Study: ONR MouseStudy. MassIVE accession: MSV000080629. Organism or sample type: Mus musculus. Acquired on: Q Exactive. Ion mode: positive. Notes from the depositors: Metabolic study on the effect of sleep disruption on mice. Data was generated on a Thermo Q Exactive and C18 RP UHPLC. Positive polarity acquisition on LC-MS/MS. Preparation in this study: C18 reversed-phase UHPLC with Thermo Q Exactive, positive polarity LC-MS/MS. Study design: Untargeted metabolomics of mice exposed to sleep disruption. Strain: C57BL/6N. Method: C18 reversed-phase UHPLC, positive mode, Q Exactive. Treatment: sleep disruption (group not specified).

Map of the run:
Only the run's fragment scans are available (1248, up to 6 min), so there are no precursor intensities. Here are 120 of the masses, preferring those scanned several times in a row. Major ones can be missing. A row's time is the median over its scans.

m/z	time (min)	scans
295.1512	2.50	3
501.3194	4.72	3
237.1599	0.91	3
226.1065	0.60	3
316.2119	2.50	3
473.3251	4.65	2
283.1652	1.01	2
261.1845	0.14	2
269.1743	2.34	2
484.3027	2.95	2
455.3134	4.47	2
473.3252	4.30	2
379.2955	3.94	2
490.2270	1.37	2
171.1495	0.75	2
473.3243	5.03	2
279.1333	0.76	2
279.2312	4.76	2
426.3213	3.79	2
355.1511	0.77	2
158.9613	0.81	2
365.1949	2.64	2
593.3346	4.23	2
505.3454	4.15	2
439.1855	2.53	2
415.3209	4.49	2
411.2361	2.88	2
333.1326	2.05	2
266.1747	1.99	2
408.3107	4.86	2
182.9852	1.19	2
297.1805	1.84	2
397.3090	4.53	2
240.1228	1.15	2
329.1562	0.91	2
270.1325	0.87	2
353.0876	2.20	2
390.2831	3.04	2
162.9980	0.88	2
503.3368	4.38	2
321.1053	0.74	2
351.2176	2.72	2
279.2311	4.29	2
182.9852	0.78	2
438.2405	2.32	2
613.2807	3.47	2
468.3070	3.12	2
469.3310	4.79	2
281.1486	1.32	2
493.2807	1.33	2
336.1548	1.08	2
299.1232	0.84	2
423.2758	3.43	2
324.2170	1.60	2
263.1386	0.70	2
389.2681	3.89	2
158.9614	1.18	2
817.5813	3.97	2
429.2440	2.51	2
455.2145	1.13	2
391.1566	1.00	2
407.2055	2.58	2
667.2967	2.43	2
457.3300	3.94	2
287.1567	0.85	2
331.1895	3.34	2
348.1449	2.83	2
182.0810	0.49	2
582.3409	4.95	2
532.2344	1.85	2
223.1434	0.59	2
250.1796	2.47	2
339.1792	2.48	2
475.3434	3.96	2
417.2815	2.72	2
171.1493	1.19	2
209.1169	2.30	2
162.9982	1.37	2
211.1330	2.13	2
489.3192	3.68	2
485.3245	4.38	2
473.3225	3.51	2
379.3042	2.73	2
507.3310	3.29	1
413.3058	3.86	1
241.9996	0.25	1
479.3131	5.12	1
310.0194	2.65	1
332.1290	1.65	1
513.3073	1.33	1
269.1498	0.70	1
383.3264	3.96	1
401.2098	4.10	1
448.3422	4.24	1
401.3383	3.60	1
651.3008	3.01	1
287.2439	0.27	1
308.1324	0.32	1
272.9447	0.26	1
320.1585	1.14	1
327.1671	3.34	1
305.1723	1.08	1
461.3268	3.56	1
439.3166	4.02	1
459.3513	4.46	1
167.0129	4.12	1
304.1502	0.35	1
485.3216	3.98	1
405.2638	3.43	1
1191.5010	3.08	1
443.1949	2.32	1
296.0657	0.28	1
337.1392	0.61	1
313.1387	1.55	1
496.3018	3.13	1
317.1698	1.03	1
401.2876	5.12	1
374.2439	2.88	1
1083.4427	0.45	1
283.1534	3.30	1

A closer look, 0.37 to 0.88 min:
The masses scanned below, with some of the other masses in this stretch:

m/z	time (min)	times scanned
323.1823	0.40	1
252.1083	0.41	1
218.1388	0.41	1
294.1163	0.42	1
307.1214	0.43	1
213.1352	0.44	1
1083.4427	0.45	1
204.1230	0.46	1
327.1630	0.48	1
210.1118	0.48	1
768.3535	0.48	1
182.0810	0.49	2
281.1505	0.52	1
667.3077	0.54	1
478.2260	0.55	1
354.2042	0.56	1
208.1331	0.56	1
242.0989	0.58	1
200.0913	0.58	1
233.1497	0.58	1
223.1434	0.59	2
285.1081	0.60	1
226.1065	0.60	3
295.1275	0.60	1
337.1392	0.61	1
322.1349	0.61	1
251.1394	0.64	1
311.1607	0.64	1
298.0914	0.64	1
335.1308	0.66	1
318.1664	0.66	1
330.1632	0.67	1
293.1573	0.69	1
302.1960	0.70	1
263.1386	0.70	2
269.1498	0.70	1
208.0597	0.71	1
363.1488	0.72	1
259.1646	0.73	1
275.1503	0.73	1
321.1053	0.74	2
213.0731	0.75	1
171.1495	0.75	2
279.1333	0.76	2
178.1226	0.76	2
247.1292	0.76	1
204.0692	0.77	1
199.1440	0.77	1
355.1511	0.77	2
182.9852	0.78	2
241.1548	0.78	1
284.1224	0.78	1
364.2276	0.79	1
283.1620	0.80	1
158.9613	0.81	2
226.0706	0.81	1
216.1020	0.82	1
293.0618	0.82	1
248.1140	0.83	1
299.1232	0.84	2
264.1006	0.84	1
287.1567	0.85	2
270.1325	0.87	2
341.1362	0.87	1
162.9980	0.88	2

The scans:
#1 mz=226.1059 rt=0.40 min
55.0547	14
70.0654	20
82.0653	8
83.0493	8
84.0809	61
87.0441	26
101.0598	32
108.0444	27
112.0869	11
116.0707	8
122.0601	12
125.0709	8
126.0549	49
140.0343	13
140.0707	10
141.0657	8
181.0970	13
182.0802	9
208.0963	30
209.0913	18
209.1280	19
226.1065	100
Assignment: Ion C11H16NO4+, likely [M+H]+ of C11H15NO4; structure open. Estimated probability 0.79.
Annotated peaks:
55.0547 = C4H7+
70.0654 = C4H8N+
82.0653 = C5H8N+
83.0493 = C5H7O+
84.0809 = C5H10N+
87.0441 = C4H7O2+
101.0598 = C5H9O2+
108.0444 = C6H6NO+
116.0707 = C5H10NO2+
122.0601 = C7H8NO+
126.0549 = C6H8NO2+
140.0343 = C6H6NO3+ loss of C5H10O
140.0707 = C7H10NO2+ loss of C4H6O2
182.0802 = C9H12NO3+ loss of C2H4O
208.0963 = C11H14NO3+ loss of H2O
226.1065 = precursor

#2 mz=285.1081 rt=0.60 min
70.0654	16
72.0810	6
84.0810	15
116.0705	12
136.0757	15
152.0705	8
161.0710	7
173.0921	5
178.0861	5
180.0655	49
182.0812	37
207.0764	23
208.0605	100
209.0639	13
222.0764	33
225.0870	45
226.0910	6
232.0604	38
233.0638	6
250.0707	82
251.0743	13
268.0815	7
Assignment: Ion formula C12H17N2O6+; adduct and structure open. Estimated probability 0.99.
Annotated peaks:
70.0654 = C4H8N+
72.0810 = C4H10N+
84.0810 = C5H10N+
116.0705 = C5H10NO2+
136.0757 = C8H10NO+
152.0705 = C8H10NO2+
161.0710 = C9H9N2O+
173.0921 = C7H13N2O3+
178.0861 = C10H12NO2+
180.0655 = C9H10NO3+
182.0812 = C9H12NO3+
207.0764 = C10H11N2O3+ loss of C2H6O3
208.0605 = C10H10NO4+ loss of C2H7NO2
222.0764 = C11H12NO4+ loss of CH5NO2
225.0870 = C10H13N2O4+ loss of C2H4O2
232.0604 = C12H10NO4+ loss of 2 H2O + NH3
250.0707 = C12H12NO5+ loss of H2O + NH3
268.0815 = C12H14NO6+ loss of NH3

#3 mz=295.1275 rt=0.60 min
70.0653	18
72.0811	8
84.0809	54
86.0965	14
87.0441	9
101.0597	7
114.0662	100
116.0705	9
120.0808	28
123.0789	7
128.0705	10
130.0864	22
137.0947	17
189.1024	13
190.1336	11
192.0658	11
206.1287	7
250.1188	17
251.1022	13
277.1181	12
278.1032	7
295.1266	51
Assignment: Tentative composition C14H19N2O5+. Estimated probability 0.63.
Annotated peaks:
70.0653 = C4H8N+
72.0811 = C4H10N+
84.0809 = C5H10N+
86.0965 = C5H12N+
87.0441 = C4H7O2+
101.0597 = C5H9O2+
120.0808 = C8H10N+
128.0705 = C6H10NO2+
130.0864 = C6H12NO2+
189.1024 = C11H13N2O+
192.0658 = C10H10NO3+
251.1022 = C12H15N2O4+ loss of C2H4O
277.1181 = C14H17N2O4+ loss of H2O
278.1032 = C14H16NO5+ loss of NH3
295.1266 = precursor

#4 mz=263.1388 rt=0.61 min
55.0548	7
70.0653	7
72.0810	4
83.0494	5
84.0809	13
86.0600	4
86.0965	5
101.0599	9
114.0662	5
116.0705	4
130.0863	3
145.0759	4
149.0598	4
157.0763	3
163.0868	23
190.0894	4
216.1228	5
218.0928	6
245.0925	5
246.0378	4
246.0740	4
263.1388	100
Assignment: Ion C14H19N2O3+, likely [M+H]+ of C14H18N2O3; structure open. Estimated probability 0.79.
Annotated peaks:
55.0548 = C4H7+
70.0653 = C4H8N+
72.0810 = C4H10N+
83.0494 = C5H7O+
84.0809 = C5H10N+
86.0600 = C4H8NO+
86.0965 = C5H12N+
101.0599 = C5H9O2+
116.0705 = C5H10NO2+
130.0863 = C6H12NO2+
145.0759 = C9H9N2+
149.0598 = C9H9O2+
157.0763 = C10H9N2+
163.0868 = C9H11N2O+
218.0928 = C13H14O3+•
263.1388 = precursor

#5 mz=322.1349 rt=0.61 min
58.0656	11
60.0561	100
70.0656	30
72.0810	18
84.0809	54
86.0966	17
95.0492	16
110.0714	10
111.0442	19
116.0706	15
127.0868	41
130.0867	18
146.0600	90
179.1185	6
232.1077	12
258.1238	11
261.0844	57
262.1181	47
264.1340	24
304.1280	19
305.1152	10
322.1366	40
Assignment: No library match. No formula scored well. Small ions: 116.0706 C5H10NO2+, 86.0966 C5H12N+, 84.0809 C5H10N+, 72.0810 C4H10N+, 70.0656 C4H8N+, 58.0656 C3H8N+.

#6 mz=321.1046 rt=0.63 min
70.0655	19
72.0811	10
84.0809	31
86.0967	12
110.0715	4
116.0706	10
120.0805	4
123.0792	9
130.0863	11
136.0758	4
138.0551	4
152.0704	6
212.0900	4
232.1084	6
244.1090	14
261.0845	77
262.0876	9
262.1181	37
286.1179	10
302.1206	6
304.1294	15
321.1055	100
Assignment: Likely metal adduct ion. Estimated probability 0.54.

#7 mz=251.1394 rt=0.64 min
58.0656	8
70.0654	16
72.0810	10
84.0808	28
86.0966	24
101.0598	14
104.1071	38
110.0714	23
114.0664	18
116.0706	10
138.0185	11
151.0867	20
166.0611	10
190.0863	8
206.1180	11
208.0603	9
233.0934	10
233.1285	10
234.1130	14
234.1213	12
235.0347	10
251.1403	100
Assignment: Tentative composition C13H19N2O3+. Another ion of the same compound would help confirm this. Estimated probability 0.62.
Annotated peaks:
58.0656 = C3H8N+
70.0654 = C4H8N+
72.0810 = C4H10N+
84.0808 = C5H10N+
86.0966 = C5H12N+
101.0598 = C5H9O2+
104.1071 = C5H14NO+
116.0706 = C5H10NO2+
138.0185 = C6H4NO3+
151.0867 = C8H11N2O+
190.0863 = C11H12NO2+ loss of C2H7NO
206.1180 = C12H16NO2+ loss of CH3NO
233.1285 = C13H17N2O2+ loss of H2O
234.1130 = C13H16NO3+ loss of NH3
251.1403 = precursor

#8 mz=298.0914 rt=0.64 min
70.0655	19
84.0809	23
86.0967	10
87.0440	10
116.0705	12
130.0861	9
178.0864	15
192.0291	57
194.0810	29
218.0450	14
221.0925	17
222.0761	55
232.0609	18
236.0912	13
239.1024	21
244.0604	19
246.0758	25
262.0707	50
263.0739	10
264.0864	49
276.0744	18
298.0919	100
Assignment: Tentative composition C13H16NO7+. Estimated probability 0.54.
Annotated peaks:
70.0655 = C4H8N+
84.0809 = C5H10N+
86.0967 = C5H12N+
87.0440 = C4H7O2+
116.0705 = C5H10NO2+
130.0861 = C6H12NO2+
178.0864 = C10H12NO2+
192.0291 = C9H6NO4+
194.0810 = C10H12NO3+
218.0450 = C11H8NO4+
222.0761 = C11H12NO4+ loss of C2H4O3
232.0609 = C12H10NO4+
236.0912 = C12H14NO4+ loss of CH2O3
244.0604 = C13H10NO4+ loss of 3 H2O
262.0707 = C13H12NO5+ loss of 2 H2O
298.0919 = precursor

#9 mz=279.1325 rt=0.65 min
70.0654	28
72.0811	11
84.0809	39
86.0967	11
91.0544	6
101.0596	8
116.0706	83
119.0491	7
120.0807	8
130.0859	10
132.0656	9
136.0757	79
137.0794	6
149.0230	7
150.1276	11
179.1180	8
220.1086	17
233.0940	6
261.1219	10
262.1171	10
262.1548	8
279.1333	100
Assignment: Ion C14H19N2O4+, likely [M+H]+ of C14H18N2O4; structure open. Estimated probability 0.73.
Annotated peaks:
70.0654 = C4H8N+
72.0811 = C4H10N+
84.0809 = C5H10N+
86.0967 = C5H12N+
91.0544 = C7H7+
101.0596 = C5H9O2+
116.0706 = C5H10NO2+
119.0491 = C8H7O+
120.0807 = C8H10N+
130.0859 = C6H12NO2+
132.0656 = C5H10NO3+
136.0757 = C8H10NO+
149.0230 = C8H5O3+
150.1276 = C10H16N+
179.1180 = C10H15N2O+
220.1086 = C13H16O3+•
261.1219 = C14H17N2O3+ loss of H2O
279.1333 = precursor
Ranked candidates for C14H18N2O4 [M+H]+:
tyrosyl-proline, NC(Cc1ccc(O)cc1)C(=O)N1CCCC1C(=O)O: 0.15
other: 0.85

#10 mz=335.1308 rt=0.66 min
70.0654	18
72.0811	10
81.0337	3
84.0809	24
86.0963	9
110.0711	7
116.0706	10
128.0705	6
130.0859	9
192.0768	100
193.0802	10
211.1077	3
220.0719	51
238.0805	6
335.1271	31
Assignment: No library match. No formula scored well. Small ions: 116.0706 C5H10NO2+, 86.0963 C5H12N+, 84.0809 C5H10N+, 72.0811 C4H10N+, 70.0654 C4H8N+.

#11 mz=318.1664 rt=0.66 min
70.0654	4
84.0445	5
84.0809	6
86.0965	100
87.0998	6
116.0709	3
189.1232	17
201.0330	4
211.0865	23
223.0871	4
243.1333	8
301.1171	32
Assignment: Ion C13H24N3O6+, likely [M+H]+ of C13H23N3O6; structure open. Estimated probability 0.92.
Annotated peaks:
84.0445 = C4H6NO+
84.0809 = C5H10N+
86.0965 = C5H12N+
189.1232 = C8H17N2O3+
243.1333 = C11H19N2O4+ loss of C2H5NO2
Ranked candidates for C13H23N3O6 [M+H]+:
gamma-Glu-Leu-Gly, CC(C)CC(NC(=O)CCC(N)C(=O)O)C(=O)NCC(=O)O: 0.16
other: 0.84

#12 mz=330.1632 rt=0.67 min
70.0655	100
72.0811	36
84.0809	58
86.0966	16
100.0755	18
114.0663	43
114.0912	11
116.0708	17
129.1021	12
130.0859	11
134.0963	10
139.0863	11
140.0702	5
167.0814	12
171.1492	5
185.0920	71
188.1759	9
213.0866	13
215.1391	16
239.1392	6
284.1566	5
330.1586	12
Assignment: Ion C14H24N3O6+, likely [M+H]+ of C14H23N3O6; structure open. Estimated probability 0.97.
Annotated peaks:
70.0655 = C4H8N+
72.0811 = C4H10N+
84.0809 = C5H10N+
86.0966 = C5H12N+
100.0755 = C5H10NO+
114.0663 = C4H8N3O+
114.0912 = C6H12NO+
116.0708 = C5H10NO2+
129.1021 = C6H13N2O+
130.0859 = C6H12NO2+
134.0963 = C9H12N+
139.0863 = C7H11N2O+
140.0702 = C7H10NO2+
167.0814 = C8H11N2O2+
171.1492 = C9H19N2O+
185.0920 = C8H13N2O3+
213.0866 = C9H13N2O4+
215.1391 = C10H19N2O3+
239.1392 = C12H19N2O3+ loss of C2H5NO3

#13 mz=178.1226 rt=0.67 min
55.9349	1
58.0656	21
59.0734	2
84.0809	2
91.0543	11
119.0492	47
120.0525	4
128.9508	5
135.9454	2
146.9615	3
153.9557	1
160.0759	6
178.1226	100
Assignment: Ion formula C11H16NO+; adduct and structure open. Estimated probability 1.00.
Annotated peaks:
58.0656 = C3H8N+
84.0809 = C5H10N+ loss of C6H6O
91.0543 = C7H7+ loss of C4H9NO
119.0492 = C8H7O+ loss of C3H9N
178.1226 = precursor
Ranked candidates for C11H16NO [M]+:
(3-formylphenyl)methyl-trimethylazanium, C[N+](C)(C)Cc1cccc(C=O)c1: 0.34
(2-formylphenyl)methyl-trimethylazanium, C[N+](C)(C)Cc1ccccc1C=O: 0.27
trimethyl(phenacyl)azanium, C[N+](C)(C)CC(=O)c1ccccc1: 0.16
(4-formylphenyl)methyl-trimethylazanium, C[N+](C)(C)Cc1ccc(C=O)cc1: 0.04
other: 0.19

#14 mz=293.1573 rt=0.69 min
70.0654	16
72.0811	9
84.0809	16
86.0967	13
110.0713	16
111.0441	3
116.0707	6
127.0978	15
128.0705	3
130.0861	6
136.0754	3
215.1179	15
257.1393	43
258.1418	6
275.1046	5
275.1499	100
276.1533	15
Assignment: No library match. No formula scored well. Small ions: 116.0707 C5H10NO2+, 86.0967 C5H12N+, 84.0809 C5H10N+, 72.0811 C4H10N+, 70.0654 C4H8N+.

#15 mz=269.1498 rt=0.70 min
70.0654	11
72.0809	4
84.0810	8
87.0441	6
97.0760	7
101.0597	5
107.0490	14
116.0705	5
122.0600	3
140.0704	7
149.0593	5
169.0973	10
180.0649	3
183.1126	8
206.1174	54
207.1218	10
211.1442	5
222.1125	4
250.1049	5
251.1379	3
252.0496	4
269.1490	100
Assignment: Ion C13H21N2O4+, likely [M+H]+ of C13H20N2O4; structure open. Estimated probability 0.75.
Annotated peaks:
70.0654 = C4H8N+
72.0809 = C4H10N+
84.0810 = C5H10N+
87.0441 = C4H7O2+
97.0760 = C5H9N2+
101.0597 = C5H9O2+
107.0490 = C7H7O+
116.0705 = C5H10NO2+
122.0600 = C7H8NO+
140.0704 = C7H10NO2+
149.0593 = C9H9O2+
169.0973 = C8H13N2O2+
180.0649 = C9H10NO3+ loss of C4H11NO
183.1126 = C9H15N2O2+ loss of C4H6O2
206.1174 = C12H16NO2+ loss of CH5NO2
211.1442 = C11H19N2O2+ loss of C2H2O2
222.1125 = C12H16NO3+ loss of CH5NO
251.1379 = C13H19N2O3+ loss of H2O
269.1490 = precursor
Ranked candidates for C13H20N2O4 [M+H]+:
NCCCCNC(Cc1ccc(O)c(O)c1)C(=O)O (in silico): 0.17
C#CC1CCOC1C(=O)NCCCCC(N)C(=O)O: 0.05
other: 0.78

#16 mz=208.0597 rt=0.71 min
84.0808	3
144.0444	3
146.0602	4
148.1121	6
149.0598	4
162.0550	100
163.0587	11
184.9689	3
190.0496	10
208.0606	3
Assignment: Ion formula C10H10NO4+; adduct and structure open. Estimated probability 0.99.
Annotated peaks:
146.0602 = C9H8NO+ loss of CH2O3
162.0550 = C9H8NO2+ loss of CH2O2
190.0496 = C10H8NO3+ loss of H2O
208.0606 = precursor

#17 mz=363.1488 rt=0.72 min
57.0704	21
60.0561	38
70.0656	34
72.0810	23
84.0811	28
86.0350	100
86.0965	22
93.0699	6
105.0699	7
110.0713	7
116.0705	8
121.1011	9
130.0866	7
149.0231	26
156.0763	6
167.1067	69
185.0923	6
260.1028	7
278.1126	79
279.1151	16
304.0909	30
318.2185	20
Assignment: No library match. No formula scored well. Small ions: 156.0763 C6H10N3O2+, 116.0705 C5H10NO2+, 105.0699 C8H9+, 93.0699 C7H9+, 86.0965 C5H12N+, 84.0811 C5H10N+, 72.0810 C4H10N+, 70.0656 C4H8N+, 57.0704 C4H9+.

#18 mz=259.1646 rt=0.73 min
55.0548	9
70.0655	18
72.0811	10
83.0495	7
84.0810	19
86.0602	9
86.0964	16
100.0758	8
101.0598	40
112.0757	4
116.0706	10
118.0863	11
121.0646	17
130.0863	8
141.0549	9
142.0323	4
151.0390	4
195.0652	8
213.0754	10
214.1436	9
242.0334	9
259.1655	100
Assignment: Tentative composition C12H23N2O4+. Estimated probability 0.54.
Annotated peaks:
55.0548 = C4H7+
70.0655 = C4H8N+
72.0811 = C4H10N+
83.0495 = C5H7O+
84.0810 = C5H10N+
86.0602 = C4H8NO+
86.0964 = C5H12N+
100.0758 = C5H10NO+
101.0598 = C5H9O2+
112.0757 = C6H10NO+
116.0706 = C5H10NO2+
118.0863 = C5H12NO2+
121.0646 = C8H9O+
130.0863 = C6H12NO2+
141.0549 = C7H9O3+
214.1436 = C11H20NO3+ loss of CH3NO
259.1655 = precursor
Ranked candidates for C12H22N2O4 [M+H]+:
N6-Cyclopentyloxycarbon-yl-lysine (Cyc), NC(CCCCNC(=O)OC1CCCC1)C(=O)O: 0.09
COC(=O)CCCN(C)C(=O)COC1(C)CNC1: 0.07
other: 0.84

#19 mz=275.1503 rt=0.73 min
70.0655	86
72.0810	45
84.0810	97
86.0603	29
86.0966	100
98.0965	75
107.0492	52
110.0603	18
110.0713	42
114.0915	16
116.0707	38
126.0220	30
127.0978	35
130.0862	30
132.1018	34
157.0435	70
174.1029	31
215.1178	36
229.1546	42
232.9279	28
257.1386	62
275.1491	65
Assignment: The ion is best explained as C14H19N4O2+.
Annotated peaks:
70.0655 = C4H8N+
72.0810 = C4H10N+
84.0810 = C5H10N+
86.0603 = C4H8NO+
86.0966 = C5H12N+
98.0965 = C6H12N+
107.0492 = C7H7O+
110.0603 = C6H8NO+
110.0713 = C5H8N3+
114.0915 = C6H12NO+
116.0707 = C5H10NO2+
127.0978 = C5H11N4+
130.0862 = C6H12NO2+
132.1018 = C6H14NO2+
174.1029 = C10H12N3+
215.1178 = C13H15N2O+ loss of CH4N2O
257.1386 = C14H17N4O+ loss of H2O
275.1491 = precursor

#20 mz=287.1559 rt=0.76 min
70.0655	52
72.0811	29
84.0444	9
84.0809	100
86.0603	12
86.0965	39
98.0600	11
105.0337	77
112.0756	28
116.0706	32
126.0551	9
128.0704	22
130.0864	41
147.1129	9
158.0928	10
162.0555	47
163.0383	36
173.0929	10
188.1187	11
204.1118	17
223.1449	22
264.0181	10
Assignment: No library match. No formula scored well. Small ions: 116.0706 C5H10NO2+, 86.0965 C5H12N+, 86.0603 C4H8NO+, 84.0809 C5H10N+, 84.0444 C4H6NO+, 72.0811 C4H10N+, 70.0655 C4H8N+.

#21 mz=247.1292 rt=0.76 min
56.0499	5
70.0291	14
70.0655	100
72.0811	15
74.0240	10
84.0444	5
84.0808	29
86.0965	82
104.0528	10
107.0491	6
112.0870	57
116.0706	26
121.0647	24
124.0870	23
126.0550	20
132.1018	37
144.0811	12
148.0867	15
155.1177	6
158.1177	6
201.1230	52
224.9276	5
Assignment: Ion C10H19N2O5+, likely [M+H]+ of C10H18N2O5; structure open. Estimated probability 0.98. Likely class: Carboxylic acids and derivatives.
Annotated peaks:
56.0499 = C3H6N+
70.0291 = C3H4NO+
70.0655 = C4H8N+
72.0811 = C4H10N+
74.0240 = C2H4NO2+
84.0444 = C4H6NO+
84.0808 = C5H10N+
86.0965 = C5H12N+
107.0491 = C7H7O+
116.0706 = C5H10NO2+
121.0647 = C8H9O+
126.0550 = C6H8NO2+
132.1018 = C6H14NO2+
155.1177 = C8H15N2O+ loss of C2H4O4
158.1177 = C8H16NO2+ loss of C2H3NO3
201.1230 = C9H17N2O3+ loss of CH2O2
Ranked candidates for C10H18N2O5 [M+H]+:
Asp-Ile, CCC(C)C(NC(=O)C(N)CC(=O)O)C(=O)O: 0.10
aspartylleucine, CC(C)CC(NC(=O)C(N)CC(=O)O)C(=O)O: 0.06
other: 0.84

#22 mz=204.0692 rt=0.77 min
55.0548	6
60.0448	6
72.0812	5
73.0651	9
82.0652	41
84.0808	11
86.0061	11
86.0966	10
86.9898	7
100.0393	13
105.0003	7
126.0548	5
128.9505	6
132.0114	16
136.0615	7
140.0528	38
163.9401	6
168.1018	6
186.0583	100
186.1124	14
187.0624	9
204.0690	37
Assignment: Ion C8H14NO3S+, likely [M+H]+ of C8H13NO3S; structure open. Estimated probability 0.82. Likely class: Carboxylic acids and derivatives.
Annotated peaks:
55.0548 = C4H7+
60.0448 = C2H6NO+
72.0812 = C4H10N+
73.0651 = C4H9O+
82.0652 = C5H8N+
84.0808 = C5H10N+
86.0061 = C3H4NS+
86.0966 = C5H12N+
86.9898 = C3H3OS+
100.0393 = C4H6NO2+
105.0003 = C3H5O2S+ loss of C5H9NO
126.0548 = C6H8NO2+ loss of C2H6OS
132.0114 = C4H6NO2S+ loss of C4H8O
140.0528 = C7H10NS+ loss of CH2O2 + H2O
186.0583 = C8H12NO2S+ loss of H2O
204.0690 = precursor

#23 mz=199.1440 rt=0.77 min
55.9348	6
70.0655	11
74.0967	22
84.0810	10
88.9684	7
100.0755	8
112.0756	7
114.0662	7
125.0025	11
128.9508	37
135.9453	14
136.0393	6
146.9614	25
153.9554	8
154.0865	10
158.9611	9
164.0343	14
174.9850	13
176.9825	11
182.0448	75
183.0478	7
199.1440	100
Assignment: Tentative composition C10H19N2O2+. Some main peaks are unassigned, so the spectrum may be mixed.

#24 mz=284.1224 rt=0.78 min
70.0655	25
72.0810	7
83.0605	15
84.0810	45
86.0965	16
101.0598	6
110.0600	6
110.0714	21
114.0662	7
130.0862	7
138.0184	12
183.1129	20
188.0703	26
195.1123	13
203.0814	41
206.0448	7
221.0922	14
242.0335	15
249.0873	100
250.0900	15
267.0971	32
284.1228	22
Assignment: Ion formula C12H18N3O5+; adduct and structure open. Estimated probability 0.99.
Annotated peaks:
70.0655 = C4H8N+
72.0810 = C4H10N+
83.0605 = C4H7N2+
84.0810 = C5H10N+
86.0965 = C5H12N+
101.0598 = C5H9O2+
110.0600 = C6H8NO+
110.0714 = C5H8N3+
114.0662 = C4H8N3O+
130.0862 = C6H12NO2+
138.0184 = C6H4NO3+
183.1129 = C9H15N2O2+
188.0703 = C11H10NO2+
195.1123 = C10H15N2O2+ loss of C2H3NO3
203.0814 = C11H11N2O2+
206.0448 = C10H8NO4+
221.0922 = C11H13N2O3+ loss of CH5NO2
249.0873 = C12H13N2O4+ loss of H2O + NH3
267.0971 = C12H15N2O5+ loss of NH3
284.1228 = precursor

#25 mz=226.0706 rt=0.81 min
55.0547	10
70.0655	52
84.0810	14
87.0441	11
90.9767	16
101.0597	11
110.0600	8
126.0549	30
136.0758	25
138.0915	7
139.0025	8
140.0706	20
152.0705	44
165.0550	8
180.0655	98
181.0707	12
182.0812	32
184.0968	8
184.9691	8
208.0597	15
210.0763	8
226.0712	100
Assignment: Ion C10H12NO5+, likely [M+H]+ of C10H11NO5; structure open. Estimated probability 0.84.
Annotated peaks:
55.0547 = C4H7+
70.0655 = C4H8N+
87.0441 = C4H7O2+
101.0597 = C5H9O2+
110.0600 = C6H8NO+
126.0549 = C6H8NO2+
136.0758 = C8H10NO+ loss of C2H2O4
138.0915 = C8H12NO+ loss of C2O4
140.0706 = C7H10NO2+ loss of C3H2O3
152.0705 = C8H10NO2+ loss of C2H2O3
165.0550 = C9H9O3+ loss of CH3NO2
180.0655 = C9H10NO3+ loss of CH2O2
182.0812 = C9H12NO3+ loss of CO2
208.0597 = C10H10NO4+ loss of H2O
226.0712 = precursor

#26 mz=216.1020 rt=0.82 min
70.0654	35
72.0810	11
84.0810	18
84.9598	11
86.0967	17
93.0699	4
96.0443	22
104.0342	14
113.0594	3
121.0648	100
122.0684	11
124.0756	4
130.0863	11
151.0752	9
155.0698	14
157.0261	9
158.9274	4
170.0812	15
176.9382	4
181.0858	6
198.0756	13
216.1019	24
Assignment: Ion formula C13H14NO2+; adduct and structure open. Estimated probability 1.00.
Annotated peaks:
70.0654 = C4H8N+
84.0810 = C5H10N+
96.0443 = C5H6NO+
121.0648 = C8H9O+ loss of C5H5NO
151.0752 = C9H11O2+ loss of C4H3N
216.1019 = precursor

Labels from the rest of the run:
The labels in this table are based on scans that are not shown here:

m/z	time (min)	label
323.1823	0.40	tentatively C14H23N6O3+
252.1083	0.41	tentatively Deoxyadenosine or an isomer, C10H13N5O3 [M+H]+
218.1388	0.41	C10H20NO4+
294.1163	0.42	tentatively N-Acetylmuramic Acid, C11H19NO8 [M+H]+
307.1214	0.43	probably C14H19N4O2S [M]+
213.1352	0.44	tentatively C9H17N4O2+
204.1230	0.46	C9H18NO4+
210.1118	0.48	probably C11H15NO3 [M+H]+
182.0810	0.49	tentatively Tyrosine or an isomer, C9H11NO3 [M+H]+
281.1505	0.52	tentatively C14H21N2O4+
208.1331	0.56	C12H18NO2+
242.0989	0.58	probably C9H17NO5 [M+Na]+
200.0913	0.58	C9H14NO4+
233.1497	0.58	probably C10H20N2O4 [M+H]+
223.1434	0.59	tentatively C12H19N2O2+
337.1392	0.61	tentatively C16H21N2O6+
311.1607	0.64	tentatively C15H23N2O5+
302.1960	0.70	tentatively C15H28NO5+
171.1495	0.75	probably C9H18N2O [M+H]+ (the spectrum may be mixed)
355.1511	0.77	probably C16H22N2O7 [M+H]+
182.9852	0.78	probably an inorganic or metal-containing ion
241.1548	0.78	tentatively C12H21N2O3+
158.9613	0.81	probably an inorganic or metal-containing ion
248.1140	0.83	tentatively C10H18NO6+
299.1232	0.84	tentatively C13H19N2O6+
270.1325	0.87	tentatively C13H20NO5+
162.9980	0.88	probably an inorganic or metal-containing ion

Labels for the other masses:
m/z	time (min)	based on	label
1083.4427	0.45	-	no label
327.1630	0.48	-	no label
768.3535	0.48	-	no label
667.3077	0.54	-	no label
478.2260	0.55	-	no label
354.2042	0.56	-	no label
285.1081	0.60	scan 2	C12H17N2O6+
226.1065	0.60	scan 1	probably C11H15NO4 [M+H]+
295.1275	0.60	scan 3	tentatively C14H19N2O5+
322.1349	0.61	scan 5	no label
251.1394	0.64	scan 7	tentatively C13H19N2O3+
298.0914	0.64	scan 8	tentatively C13H16NO7+
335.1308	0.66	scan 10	no label
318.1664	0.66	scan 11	probably C13H23N3O6 [M+H]+
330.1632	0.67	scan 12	probably C14H23N3O6 [M+H]+
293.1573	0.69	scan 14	no label
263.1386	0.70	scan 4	probably C14H18N2O3 [M+H]+
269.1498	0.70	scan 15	probably C13H20N2O4 [M+H]+
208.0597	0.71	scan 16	C10H10NO4+
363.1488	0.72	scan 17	no label
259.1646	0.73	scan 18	tentatively C12H23N2O4+
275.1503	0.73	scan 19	C14H19N4O2+
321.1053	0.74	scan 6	probably a metal adduct ion
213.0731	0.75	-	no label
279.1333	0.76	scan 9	probably C14H18N2O4 [M+H]+
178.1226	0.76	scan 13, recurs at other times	C11H16NO+ (perhaps background, or a peak's tail)
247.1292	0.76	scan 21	probably C10H18N2O5 [M+H]+
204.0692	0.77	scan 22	probably C8H13NO3S [M+H]+
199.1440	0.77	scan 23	tentatively C10H19N2O2+ (the spectrum may be mixed)
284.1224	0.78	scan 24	C12H18N3O5+
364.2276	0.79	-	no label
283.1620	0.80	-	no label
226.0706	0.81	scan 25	probably C10H11NO5 [M+H]+
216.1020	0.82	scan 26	C13H14NO2+
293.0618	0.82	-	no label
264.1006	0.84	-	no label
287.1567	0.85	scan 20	no label
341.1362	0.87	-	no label